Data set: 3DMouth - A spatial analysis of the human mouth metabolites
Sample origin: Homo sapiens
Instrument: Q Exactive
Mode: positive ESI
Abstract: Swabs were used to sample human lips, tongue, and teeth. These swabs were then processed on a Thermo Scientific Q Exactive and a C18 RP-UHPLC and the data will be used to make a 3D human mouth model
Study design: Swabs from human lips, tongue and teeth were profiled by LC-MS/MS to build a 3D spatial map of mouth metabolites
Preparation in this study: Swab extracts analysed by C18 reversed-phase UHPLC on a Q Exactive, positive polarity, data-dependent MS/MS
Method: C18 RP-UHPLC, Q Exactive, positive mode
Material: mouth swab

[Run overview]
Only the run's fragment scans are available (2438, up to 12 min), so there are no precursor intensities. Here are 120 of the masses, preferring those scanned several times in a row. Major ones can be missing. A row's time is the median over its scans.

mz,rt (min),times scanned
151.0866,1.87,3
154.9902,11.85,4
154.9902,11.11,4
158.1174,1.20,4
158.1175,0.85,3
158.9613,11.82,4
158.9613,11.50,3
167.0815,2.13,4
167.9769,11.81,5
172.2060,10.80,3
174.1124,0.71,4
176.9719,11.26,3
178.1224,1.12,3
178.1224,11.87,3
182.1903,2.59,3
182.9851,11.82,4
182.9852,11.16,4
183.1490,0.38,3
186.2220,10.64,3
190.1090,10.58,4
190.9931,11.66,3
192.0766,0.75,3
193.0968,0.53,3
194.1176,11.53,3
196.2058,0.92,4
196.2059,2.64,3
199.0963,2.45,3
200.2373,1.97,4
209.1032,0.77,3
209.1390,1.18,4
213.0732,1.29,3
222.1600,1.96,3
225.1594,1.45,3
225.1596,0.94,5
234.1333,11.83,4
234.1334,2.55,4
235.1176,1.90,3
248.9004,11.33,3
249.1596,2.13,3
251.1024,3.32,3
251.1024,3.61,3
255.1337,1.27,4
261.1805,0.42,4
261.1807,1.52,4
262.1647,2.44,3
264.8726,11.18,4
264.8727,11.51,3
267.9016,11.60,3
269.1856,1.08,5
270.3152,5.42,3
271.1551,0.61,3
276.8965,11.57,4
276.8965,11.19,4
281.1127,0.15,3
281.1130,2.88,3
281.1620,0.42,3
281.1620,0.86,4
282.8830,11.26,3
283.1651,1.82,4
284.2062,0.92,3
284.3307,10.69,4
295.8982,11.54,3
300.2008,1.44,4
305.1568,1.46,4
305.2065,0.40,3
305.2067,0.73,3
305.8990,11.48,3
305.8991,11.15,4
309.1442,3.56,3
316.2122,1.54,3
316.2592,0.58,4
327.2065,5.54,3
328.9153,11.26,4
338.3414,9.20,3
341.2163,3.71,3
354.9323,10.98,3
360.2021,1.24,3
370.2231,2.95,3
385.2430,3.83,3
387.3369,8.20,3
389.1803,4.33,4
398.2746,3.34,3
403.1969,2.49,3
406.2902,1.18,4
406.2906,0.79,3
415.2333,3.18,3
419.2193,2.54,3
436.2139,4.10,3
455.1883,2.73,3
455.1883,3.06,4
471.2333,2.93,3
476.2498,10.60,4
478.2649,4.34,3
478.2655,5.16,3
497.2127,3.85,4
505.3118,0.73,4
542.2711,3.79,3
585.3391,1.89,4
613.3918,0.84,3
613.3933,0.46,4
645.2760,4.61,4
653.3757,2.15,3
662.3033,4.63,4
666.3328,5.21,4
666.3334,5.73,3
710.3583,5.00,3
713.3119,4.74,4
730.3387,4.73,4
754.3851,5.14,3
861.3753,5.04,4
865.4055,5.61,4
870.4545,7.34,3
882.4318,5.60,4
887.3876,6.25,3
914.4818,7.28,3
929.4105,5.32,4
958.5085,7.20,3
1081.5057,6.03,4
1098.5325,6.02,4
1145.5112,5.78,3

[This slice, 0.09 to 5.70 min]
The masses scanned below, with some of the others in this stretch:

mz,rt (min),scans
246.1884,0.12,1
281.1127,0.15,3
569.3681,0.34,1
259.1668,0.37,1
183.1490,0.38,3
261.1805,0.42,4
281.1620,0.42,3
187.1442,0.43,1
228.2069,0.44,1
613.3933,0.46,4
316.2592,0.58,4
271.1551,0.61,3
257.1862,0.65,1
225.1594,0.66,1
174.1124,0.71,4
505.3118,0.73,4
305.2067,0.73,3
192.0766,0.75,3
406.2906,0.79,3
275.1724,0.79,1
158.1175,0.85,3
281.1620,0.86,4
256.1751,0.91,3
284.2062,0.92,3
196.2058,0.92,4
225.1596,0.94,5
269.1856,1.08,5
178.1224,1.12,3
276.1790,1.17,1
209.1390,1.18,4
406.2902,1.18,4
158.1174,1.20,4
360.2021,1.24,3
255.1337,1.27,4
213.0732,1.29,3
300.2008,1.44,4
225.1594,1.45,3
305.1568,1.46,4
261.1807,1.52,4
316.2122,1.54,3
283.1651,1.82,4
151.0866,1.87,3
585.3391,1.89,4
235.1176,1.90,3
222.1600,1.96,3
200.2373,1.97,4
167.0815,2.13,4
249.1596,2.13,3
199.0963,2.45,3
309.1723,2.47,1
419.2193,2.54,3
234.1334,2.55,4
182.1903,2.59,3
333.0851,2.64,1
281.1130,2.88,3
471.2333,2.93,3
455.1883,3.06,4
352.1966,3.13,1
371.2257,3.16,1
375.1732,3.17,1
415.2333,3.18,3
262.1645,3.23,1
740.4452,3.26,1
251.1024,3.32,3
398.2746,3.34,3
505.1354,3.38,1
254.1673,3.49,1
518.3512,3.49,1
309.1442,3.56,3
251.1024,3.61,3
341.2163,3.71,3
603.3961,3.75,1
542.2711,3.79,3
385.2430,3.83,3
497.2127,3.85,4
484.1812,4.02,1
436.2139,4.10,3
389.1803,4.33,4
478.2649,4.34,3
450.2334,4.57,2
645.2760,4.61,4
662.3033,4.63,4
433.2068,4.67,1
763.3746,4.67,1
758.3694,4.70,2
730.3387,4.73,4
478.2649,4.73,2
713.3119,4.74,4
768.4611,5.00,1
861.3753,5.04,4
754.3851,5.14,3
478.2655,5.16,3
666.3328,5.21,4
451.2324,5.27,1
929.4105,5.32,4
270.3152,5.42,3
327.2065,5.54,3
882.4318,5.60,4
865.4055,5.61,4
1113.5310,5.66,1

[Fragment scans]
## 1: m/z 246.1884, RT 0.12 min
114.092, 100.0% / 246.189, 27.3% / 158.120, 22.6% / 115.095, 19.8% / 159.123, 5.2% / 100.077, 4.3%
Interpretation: Ranked ion formulas (unconfirmed): C16H24NO+, score 0.25.

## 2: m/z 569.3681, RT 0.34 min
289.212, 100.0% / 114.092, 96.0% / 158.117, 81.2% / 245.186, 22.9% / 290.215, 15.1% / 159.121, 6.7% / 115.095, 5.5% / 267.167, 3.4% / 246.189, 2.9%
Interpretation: No annotation.

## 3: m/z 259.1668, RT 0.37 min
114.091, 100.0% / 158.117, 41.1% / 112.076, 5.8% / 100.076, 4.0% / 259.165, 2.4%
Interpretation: C12H23N2O4+; most likely C12H22N2O4 as [M+H]+. No structure assigned.
Annotated peaks:
- 112.076 = C6H10NO+
- 114.091 = C6H12NO+
- 158.117 = C8H16NO2+
- 259.165 = C12H23N2O4+ (precursor)

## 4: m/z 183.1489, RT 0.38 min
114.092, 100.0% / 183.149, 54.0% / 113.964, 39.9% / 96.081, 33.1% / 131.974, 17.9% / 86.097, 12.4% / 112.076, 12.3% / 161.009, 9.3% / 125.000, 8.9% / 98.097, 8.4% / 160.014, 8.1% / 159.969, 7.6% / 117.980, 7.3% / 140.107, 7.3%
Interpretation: C10H19N2O+; most likely C10H18N2O as [M+H]+. No structure assigned.
Annotated peaks:
- 86.097 = C5H12N+ (C5H7NO lost)
- 96.081 = C6H10N+ (C4H9NO lost)
- 98.097 = C6H12N+ (C4H7NO lost)
- 112.076 = C6H10NO+ (C4H9N lost)
- 114.092 = C6H12NO+ (C4H7N lost)
- 140.107 = C8H14NO+ (C2H5N lost)
- 183.149 = C10H19N2O+ (precursor)

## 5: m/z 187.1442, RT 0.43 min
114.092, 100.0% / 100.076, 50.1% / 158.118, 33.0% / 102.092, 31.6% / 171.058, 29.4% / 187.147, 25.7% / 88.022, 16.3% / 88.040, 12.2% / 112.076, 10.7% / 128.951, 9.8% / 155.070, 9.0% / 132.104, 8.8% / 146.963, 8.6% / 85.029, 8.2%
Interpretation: C9H19N2O2+; most likely C9H18N2O2 as [M+H]+. No structure assigned.
Annotated peaks:
- 85.029 = C4H5O2+
- 88.040 = C3H6NO2+ (C6H13N lost)
- 100.076 = C5H10NO+ (C4H9NO lost)
- 102.092 = C5H12NO+ (C4H7NO lost)
- 112.076 = C6H10NO+ (C3H9NO lost)
- 114.092 = C6H12NO+ (C3H7NO lost)
- 132.104 = C6H14NO2+ (C3H5N lost)
- 158.118 = C8H16NO2+ (CH3N lost)

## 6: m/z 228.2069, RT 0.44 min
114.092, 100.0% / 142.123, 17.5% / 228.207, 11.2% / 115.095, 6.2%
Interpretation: Ion formula probably C12H26N3O+.
Annotated peaks:
- 114.092 = C6H12NO+
- 142.123 = C8H16NO+ (C4H10N2 lost)
- 228.207 = C12H26N3O+ (precursor)

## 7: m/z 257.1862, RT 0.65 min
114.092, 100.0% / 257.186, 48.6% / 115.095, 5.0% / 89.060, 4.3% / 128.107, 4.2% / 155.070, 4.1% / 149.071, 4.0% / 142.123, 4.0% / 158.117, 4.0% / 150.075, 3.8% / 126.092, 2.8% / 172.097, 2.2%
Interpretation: C13H25N2O3+; most likely C13H24N2O3 as [M+H]+. No structure assigned.
Annotated peaks:
- 114.092 = C6H12NO+
- 128.107 = C7H14NO+
- 257.186 = C13H25N2O3+ (precursor)

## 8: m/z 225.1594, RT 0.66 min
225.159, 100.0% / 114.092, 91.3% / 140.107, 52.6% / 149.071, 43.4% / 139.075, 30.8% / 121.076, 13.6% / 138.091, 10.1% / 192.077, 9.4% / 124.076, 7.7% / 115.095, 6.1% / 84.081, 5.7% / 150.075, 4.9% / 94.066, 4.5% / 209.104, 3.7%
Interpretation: C12H21N2O2+; most likely C12H20N2O2 as [M+H]+. No structure assigned.
Annotated peaks:
- 84.081 = C5H10N+
- 94.066 = C6H8N+
- 114.092 = C6H12NO+
- 121.076 = C7H9N2+
- 124.076 = C7H10NO+
- 138.091 = C8H12NO+ (C4H9NO lost)
- 139.075 = C8H11O2+ (C4H10N2 lost)
- 140.107 = C8H14NO+ (C4H7NO lost)
- 225.159 = C12H21N2O2+ (precursor)

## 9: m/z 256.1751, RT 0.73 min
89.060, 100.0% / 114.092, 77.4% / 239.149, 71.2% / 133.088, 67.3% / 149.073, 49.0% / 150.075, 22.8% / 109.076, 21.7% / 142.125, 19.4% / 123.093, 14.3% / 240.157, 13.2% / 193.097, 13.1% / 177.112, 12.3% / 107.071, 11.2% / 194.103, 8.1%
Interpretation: Ion formula probably C10H26NO6+.
Annotated peaks:
- 89.060 = C4H9O2+
- 107.071 = C4H11O3+
- 133.088 = C6H13O3+
- 177.112 = C8H17O4+
- 194.103 = C7H16NO5+
- 239.149 = C10H23O6+ (NH3 lost)

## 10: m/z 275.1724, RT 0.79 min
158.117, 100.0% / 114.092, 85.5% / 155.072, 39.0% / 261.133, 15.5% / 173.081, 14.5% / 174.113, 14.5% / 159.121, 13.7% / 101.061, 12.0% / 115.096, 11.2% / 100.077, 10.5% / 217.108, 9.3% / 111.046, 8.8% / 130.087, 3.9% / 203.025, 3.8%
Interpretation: Ranked ion formulas (unconfirmed): C11H23N4O4+, score 0.19.

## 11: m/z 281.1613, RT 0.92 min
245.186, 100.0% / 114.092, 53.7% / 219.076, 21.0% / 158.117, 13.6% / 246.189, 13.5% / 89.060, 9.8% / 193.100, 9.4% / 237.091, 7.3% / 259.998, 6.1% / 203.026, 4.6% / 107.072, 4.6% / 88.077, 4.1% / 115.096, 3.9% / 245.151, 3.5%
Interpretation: Ion formula probably C12H25O7+. This ion alone may not settle the call. Much of the strong signal is not assigned to this ion.

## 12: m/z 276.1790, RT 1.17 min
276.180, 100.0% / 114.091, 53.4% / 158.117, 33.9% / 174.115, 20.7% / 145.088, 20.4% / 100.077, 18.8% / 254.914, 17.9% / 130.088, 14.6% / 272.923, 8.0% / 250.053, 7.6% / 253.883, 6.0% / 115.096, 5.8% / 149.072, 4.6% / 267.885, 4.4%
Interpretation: Ion formula probably C11H27NNaO5+. This ion alone may not settle the call.
Annotated peaks:
- 100.077 = C5H10NO+
- 114.091 = C6H12NO+
- 130.088 = C6H12NO2+
- 145.088 = C7H13O3+
- 158.117 = C8H16NO2+
- 174.115 = C8H16NO3+
- 276.180 = C11H27NNaO5+ (precursor)

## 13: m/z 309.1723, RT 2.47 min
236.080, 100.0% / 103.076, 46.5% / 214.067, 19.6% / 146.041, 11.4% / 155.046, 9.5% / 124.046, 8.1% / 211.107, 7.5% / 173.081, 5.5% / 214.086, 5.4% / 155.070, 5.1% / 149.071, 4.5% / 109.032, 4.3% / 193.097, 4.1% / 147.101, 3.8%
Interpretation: Reads as calcium adduct ion (CaC14H27N3O2+).

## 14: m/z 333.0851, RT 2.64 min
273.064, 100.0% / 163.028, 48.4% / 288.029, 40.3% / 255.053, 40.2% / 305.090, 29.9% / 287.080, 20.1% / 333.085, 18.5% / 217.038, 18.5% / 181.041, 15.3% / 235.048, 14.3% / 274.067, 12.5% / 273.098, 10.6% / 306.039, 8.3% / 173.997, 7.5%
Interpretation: Losses from the precursor: CO to 305.090, C2H7N to 288.029, CH2O2 to 287.080, C2H4O2 to 273.064. Ranked ion formulas (unconfirmed): C14H13N4O6+, score 0.28; C12H18N2O7P+, score 0.09.

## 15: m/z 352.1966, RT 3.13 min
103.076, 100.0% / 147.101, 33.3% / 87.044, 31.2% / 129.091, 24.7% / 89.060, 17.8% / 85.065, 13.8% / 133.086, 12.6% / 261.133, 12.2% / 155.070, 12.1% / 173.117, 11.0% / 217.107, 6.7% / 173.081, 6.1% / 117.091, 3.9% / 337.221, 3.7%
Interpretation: Ion formula probably C15H30NO8+.
Annotated peaks:
- 85.065 = C5H9O+
- 87.044 = C4H7O2+
- 89.060 = C4H9O2+
- 103.076 = C5H11O2+
- 129.091 = C7H13O2+
- 133.086 = C6H13O3+
- 147.101 = C7H15O3+
- 173.081 = C8H13O4+
- 173.117 = C9H17O3+
- 217.107 = C10H17O5+
- 261.133 = C12H21O6+ (C3H9NO2 lost)

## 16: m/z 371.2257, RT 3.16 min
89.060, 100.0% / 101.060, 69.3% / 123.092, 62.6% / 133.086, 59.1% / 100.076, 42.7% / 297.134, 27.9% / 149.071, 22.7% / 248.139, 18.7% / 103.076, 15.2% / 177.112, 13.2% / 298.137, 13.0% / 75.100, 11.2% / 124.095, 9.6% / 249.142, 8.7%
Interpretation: Tentatively Octaethylene glycol, OCCOCCOCCOCCOCCOCCOCCOCCO (C16H34O9, [M+H]+).
Chance of each structure for C16H34O9 [M+H]+:
- Octaethylene glycol, OCCOCCOCCOCCOCCOCCOCCOCCO (0.54)
- none of these (0.46)
Annotated peaks:
- 89.060 = C4H9O2+
- 101.060 = C5H9O2+
- 103.076 = C5H11O2+
- 133.086 = C6H13O3+
- 177.112 = C8H17O4+

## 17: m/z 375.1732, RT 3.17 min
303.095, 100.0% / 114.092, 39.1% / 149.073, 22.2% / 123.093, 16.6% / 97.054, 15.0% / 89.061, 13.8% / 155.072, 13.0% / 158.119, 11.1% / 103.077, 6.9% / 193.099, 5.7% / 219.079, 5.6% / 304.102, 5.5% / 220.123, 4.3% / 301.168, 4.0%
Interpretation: Small ions: 123.093 C7H11N2+, 89.061 C4H9O2+. Ranked ion formulas (unconfirmed): C20H27N2O3S+, score 0.12.

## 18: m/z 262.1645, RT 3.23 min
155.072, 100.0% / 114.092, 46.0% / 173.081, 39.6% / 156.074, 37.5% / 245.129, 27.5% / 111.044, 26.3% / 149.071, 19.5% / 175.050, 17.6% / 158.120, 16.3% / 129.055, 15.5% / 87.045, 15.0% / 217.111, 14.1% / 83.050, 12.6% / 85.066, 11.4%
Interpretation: Small ions: 158.120 C8H16NO2+, 87.045 C4H7O2+. Ranked ion formulas (unconfirmed): C12H24NO5+, score 0.29.

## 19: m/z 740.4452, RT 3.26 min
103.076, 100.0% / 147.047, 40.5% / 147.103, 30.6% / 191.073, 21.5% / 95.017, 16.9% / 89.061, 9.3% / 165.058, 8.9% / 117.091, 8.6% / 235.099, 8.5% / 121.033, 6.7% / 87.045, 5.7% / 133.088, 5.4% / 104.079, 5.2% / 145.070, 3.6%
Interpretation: Small ions: 89.061 C4H9O2+, 87.045 C4H7O2+.

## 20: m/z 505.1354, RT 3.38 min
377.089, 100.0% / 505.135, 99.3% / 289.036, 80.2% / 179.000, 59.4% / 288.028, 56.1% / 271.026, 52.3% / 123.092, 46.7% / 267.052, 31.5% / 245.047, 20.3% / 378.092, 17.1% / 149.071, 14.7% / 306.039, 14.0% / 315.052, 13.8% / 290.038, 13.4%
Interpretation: Unassigned.

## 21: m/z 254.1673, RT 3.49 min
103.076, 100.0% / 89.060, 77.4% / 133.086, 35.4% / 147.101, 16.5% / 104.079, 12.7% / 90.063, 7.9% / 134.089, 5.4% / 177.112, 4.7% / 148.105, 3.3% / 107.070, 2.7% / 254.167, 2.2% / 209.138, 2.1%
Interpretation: Ion formula probably C11H25O6+. What was isolated is the M+1 isotope of that ion.

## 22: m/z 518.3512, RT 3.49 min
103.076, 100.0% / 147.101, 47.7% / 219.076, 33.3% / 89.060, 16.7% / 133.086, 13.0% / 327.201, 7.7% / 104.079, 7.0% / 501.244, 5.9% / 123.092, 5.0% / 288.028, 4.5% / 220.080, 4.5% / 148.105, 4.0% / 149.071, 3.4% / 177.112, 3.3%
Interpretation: Ion formula probably C23H52NO11+.
Annotated peaks:
- 89.060 = C4H9O2+
- 103.076 = C5H11O2+
- 133.086 = C6H13O3+
- 147.101 = C7H15O3+
- 327.201 = C14H31O8+

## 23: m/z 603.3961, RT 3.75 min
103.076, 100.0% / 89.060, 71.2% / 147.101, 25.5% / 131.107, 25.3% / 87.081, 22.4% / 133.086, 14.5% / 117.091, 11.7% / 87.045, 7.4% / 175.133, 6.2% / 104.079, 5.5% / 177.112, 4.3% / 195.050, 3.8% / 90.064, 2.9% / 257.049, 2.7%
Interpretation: Ion formula probably C28H59O13+. Class: Organooxygen compounds.
Annotated peaks:
- 87.045 = C4H7O2+
- 87.081 = C5H11O+
- 89.060 = C4H9O2+
- 103.076 = C5H11O2+
- 117.091 = C6H13O2+
- 131.107 = C7H15O2+
- 133.086 = C6H13O3+
- 147.101 = C7H15O3+
- 175.133 = C9H19O3+
- 177.112 = C8H17O4+

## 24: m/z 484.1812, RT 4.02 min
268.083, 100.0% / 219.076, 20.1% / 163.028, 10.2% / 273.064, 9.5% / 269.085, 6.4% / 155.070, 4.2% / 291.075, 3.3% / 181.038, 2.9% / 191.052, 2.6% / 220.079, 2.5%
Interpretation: Ranked ion formulas (unconfirmed): C26H30NO6S+, score 0.15.

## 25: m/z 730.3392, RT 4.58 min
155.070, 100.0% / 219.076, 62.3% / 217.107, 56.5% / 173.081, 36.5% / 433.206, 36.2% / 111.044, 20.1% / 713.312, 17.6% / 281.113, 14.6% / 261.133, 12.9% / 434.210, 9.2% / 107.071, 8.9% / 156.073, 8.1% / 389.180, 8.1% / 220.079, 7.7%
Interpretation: Losses from the precursor: NH3 to 713.312.

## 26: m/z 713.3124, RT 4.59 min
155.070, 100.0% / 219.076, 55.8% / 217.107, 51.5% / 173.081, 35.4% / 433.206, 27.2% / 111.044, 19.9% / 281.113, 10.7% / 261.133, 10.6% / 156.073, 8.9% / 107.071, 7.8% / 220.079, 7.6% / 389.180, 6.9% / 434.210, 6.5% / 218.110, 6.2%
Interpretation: No confident match or formula.

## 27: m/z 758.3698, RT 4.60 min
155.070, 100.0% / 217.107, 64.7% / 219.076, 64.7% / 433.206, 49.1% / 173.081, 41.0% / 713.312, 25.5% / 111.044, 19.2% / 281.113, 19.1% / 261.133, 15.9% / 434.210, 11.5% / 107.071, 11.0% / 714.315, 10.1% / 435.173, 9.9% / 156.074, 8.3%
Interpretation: Losses from the precursor: C2H7N to 713.312.

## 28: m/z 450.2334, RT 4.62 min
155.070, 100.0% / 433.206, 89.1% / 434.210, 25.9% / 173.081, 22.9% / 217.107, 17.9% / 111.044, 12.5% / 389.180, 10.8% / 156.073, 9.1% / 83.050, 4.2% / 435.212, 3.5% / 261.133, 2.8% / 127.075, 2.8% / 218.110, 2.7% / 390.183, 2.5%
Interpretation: [M+NH4]+ of C20H32O10, probably 1,4,7,14,17,20-hexaoxacyclohexacosane-8,13,21,26-tetrone, O=C1CCCCC(=O)OCCOCCOC(=O)CCCCC(=O)OCCOCCO1.
Chance of each structure for C20H32O10 [M+NH4]+:
- 1,4,7,14,17,20-hexaoxacyclohexacosane-8,13,21,26-tetrone, O=C1CCCCC(=O)OCCOCCOC(=O)CCCCC(=O)OCCOCCO1 (0.74)
- none of these (0.26)
Annotated peaks:
- 83.050 = C5H7O+
- 111.044 = C6H7O2+
- 173.081 = C8H13O4+
- 217.107 = C10H17O5+
- 389.180 = C18H29O9+ (C2H7NO lost)
- 433.206 = C20H33O10+ (NH3 lost)

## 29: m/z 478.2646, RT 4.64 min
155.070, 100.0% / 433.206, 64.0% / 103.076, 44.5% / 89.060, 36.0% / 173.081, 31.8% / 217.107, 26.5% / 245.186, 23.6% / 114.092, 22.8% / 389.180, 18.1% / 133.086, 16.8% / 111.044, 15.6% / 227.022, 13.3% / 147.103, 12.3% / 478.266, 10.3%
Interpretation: The ion is C22H40NO10+. A better scan would help confirm this.
Annotated peaks:
- 89.060 = C4H9O2+
- 103.076 = C5H11O2+
- 111.044 = C6H7O2+
- 133.086 = C6H13O3+
- 147.103 = C7H15O3+
- 173.081 = C8H13O4+
- 217.107 = C10H17O5+
- 389.180 = C18H29O9+ (C4H11NO lost)
- 433.206 = C20H33O10+ (C2H7N lost)
- 478.266 = C22H40NO10+ (precursor)

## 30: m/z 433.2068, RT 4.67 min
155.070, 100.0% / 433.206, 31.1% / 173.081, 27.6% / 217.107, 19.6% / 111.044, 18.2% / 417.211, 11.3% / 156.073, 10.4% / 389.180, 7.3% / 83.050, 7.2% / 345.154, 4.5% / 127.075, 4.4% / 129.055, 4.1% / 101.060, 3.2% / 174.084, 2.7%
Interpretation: Tentatively 1,4,7,14,17,20-hexaoxacyclohexacosane-8,13,21,26-tetrone, O=C1CCCCC(=O)OCCOCCOC(=O)CCCCC(=O)OCCOCCO1 (C20H32O10, [M+H]+).
Chance of each structure for C20H32O10 [M+H]+:
- 1,4,7,14,17,20-hexaoxacyclohexacosane-8,13,21,26-tetrone, O=C1CCCCC(=O)OCCOCCOC(=O)CCCCC(=O)OCCOCCO1 (0.67)
- none of these (0.33)
Annotated peaks:
- 83.050 = C5H7O+
- 111.044 = C6H7O2+
- 127.075 = C7H11O2+
- 129.055 = C6H9O3+
- 173.081 = C8H13O4+
- 217.107 = C10H17O5+
- 345.154 = C16H25O8+ (C4H8O2 lost)
- 389.180 = C18H29O9+ (C2H4O lost)
- 433.206 = C20H33O10+ (precursor)

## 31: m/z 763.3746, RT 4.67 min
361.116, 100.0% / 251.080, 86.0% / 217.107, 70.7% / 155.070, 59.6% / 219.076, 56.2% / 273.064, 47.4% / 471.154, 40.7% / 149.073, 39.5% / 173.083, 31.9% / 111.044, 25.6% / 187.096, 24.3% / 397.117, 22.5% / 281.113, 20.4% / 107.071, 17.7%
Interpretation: No annotation.

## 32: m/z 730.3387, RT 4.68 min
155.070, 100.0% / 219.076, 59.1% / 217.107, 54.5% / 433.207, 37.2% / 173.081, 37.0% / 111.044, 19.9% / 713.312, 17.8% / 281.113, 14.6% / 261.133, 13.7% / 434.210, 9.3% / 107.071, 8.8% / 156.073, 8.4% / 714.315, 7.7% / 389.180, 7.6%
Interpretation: Losses from the precursor: NH3 to 713.312.

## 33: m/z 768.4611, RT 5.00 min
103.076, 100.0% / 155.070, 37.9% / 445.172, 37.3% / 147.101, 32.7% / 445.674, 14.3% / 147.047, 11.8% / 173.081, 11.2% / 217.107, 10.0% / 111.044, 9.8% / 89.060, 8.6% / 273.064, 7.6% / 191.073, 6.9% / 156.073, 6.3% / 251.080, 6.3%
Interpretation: Small ions: 89.060 C4H9O2+.

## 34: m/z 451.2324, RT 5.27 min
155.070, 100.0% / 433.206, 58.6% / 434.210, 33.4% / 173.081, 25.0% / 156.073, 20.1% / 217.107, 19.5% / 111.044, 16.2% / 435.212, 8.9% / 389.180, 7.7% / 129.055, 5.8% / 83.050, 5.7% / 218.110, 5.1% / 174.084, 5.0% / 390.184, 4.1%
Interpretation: C20H36NO10+; most likely C20H32O10 as [M+NH4]+. No structure assigned. Class: Carboxylic acids and derivatives. What was isolated is the M+1 isotope of that ion.

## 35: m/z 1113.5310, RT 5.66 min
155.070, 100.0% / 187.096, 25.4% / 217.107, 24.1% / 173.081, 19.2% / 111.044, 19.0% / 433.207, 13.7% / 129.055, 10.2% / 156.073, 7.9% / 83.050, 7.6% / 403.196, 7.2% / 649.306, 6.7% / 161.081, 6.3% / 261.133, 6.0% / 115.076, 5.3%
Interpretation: Probably LPS 20:4, C26H44NO9P, as [2M+Na]+. This ion alone may not settle the call.
Annotated peaks:
- 83.050 = C5H7O+
- 111.044 = C6H7O2+
- 115.076 = C6H11O2+

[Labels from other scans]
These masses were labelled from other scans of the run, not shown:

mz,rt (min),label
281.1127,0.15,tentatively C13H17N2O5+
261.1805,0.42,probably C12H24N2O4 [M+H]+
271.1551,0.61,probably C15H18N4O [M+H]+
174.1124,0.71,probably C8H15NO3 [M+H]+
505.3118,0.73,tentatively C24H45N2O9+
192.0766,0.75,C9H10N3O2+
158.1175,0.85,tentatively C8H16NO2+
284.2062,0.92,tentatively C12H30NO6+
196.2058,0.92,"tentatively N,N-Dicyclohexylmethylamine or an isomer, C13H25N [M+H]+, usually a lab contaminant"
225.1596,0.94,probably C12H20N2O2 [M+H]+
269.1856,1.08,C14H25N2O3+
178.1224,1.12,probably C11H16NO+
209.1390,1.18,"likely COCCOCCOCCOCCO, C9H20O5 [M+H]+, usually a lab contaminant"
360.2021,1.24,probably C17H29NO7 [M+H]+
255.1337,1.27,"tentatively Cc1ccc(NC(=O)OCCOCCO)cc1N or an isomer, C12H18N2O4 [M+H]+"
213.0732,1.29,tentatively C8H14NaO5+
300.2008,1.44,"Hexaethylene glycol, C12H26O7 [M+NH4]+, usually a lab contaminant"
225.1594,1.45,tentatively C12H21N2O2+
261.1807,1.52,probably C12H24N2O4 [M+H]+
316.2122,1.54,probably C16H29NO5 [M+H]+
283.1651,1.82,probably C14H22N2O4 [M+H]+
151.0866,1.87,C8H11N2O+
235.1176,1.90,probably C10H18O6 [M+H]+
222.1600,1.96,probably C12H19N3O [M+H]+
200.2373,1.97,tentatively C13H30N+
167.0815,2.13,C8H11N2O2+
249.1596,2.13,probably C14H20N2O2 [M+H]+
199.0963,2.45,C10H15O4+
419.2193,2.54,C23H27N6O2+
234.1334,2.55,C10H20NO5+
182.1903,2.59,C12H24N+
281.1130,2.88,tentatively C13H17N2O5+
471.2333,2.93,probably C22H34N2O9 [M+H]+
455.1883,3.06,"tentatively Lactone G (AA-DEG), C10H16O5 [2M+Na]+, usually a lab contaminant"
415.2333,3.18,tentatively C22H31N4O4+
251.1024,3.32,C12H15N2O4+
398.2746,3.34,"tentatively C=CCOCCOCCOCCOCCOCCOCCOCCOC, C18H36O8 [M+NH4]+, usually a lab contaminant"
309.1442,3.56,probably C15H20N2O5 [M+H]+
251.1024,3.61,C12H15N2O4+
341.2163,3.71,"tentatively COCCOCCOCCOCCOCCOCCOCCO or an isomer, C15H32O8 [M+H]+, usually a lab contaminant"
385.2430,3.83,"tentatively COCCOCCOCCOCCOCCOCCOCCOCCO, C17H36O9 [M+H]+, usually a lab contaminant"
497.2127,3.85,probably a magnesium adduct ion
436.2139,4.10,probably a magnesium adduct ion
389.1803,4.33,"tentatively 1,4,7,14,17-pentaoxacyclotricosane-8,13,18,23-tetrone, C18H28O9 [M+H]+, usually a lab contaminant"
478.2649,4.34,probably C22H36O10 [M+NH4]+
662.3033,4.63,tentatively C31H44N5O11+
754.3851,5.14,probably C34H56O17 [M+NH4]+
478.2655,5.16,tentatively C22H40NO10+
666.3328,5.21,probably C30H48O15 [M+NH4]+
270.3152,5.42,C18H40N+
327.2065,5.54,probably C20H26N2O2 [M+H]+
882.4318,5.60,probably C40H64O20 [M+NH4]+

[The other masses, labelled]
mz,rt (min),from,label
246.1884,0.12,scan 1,unknown
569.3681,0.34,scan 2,unknown
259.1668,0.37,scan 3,probably C12H22N2O4 [M+H]+
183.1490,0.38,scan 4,probably C10H18N2O [M+H]+
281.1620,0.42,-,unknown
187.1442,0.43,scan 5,probably C9H18N2O2 [M+H]+
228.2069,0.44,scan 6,tentatively C12H26N3O+
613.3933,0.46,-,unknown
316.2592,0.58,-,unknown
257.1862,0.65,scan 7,probably C13H24N2O3 [M+H]+
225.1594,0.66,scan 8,probably C12H20N2O2 [M+H]+
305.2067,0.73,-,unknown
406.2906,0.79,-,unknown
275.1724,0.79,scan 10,unknown
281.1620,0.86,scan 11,tentatively C12H25O7+ (the spectrum may be mixed)
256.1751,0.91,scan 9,tentatively C10H26NO6+
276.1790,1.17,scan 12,tentatively C11H27NNaO5+
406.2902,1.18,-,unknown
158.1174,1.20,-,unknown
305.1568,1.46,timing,"probably [M+Na]+ of the molecule that gives 300.2008 (Hexaethylene glycol), usually a lab contaminant"
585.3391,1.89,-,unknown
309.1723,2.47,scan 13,probably a calcium adduct ion
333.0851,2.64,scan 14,unknown
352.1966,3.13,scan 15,tentatively C15H30NO8+
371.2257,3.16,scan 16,"tentatively Octaethylene glycol, C16H34O9 [M+H]+, usually a lab contaminant"
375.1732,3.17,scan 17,unknown
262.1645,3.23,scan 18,unknown
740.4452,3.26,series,"probably a PEG-type polymer or detergent, one of a series with steps of C2H4O"
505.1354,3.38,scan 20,unknown
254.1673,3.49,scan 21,perhaps an isotope peak of C11H25O6+
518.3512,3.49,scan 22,tentatively C23H52NO11+
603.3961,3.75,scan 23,tentatively C28H59O13+
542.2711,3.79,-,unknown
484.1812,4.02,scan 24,unknown
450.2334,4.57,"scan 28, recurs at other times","likely 1,4,7,14,17,20-hexaoxacyclohexacosane-8,13,21,26-tetrone, C20H32O10 [M+NH4]+, usually a lab contaminant (perhaps background, or a peak's tail)"
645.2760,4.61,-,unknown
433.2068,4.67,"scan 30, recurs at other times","tentatively 1,4,7,14,17,20-hexaoxacyclohexacosane-8,13,21,26-tetrone, C20H32O10 [M+H]+, usually a lab contaminant (perhaps background, or a peak's tail)"
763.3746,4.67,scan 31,unknown
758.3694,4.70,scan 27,unknown
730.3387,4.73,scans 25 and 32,unknown
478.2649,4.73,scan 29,probably C22H40NO10+
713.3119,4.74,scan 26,unknown
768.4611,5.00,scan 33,unknown
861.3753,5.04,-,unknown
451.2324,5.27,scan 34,perhaps an isotope peak of C20H36NO10+
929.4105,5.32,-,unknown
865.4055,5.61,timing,probably [M+H]+ of the molecule that gives 882.4318 (C40H64O20)
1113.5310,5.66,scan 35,"likely LPS 20:4, C26H44NO9P [2M+Na]+"

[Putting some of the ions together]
- At 1.44 min, 2 masses probably come from one molecule, Hexaethylene glycol (C12H26O7), usually a lab contaminant: 300.2008 [M+NH4]+ and 305.1568 [M+Na]+.
- At 5.60 min, 2 masses probably come from one molecule, C40H64O20: 882.4318 [M+NH4]+ and 865.4055 [M+H]+.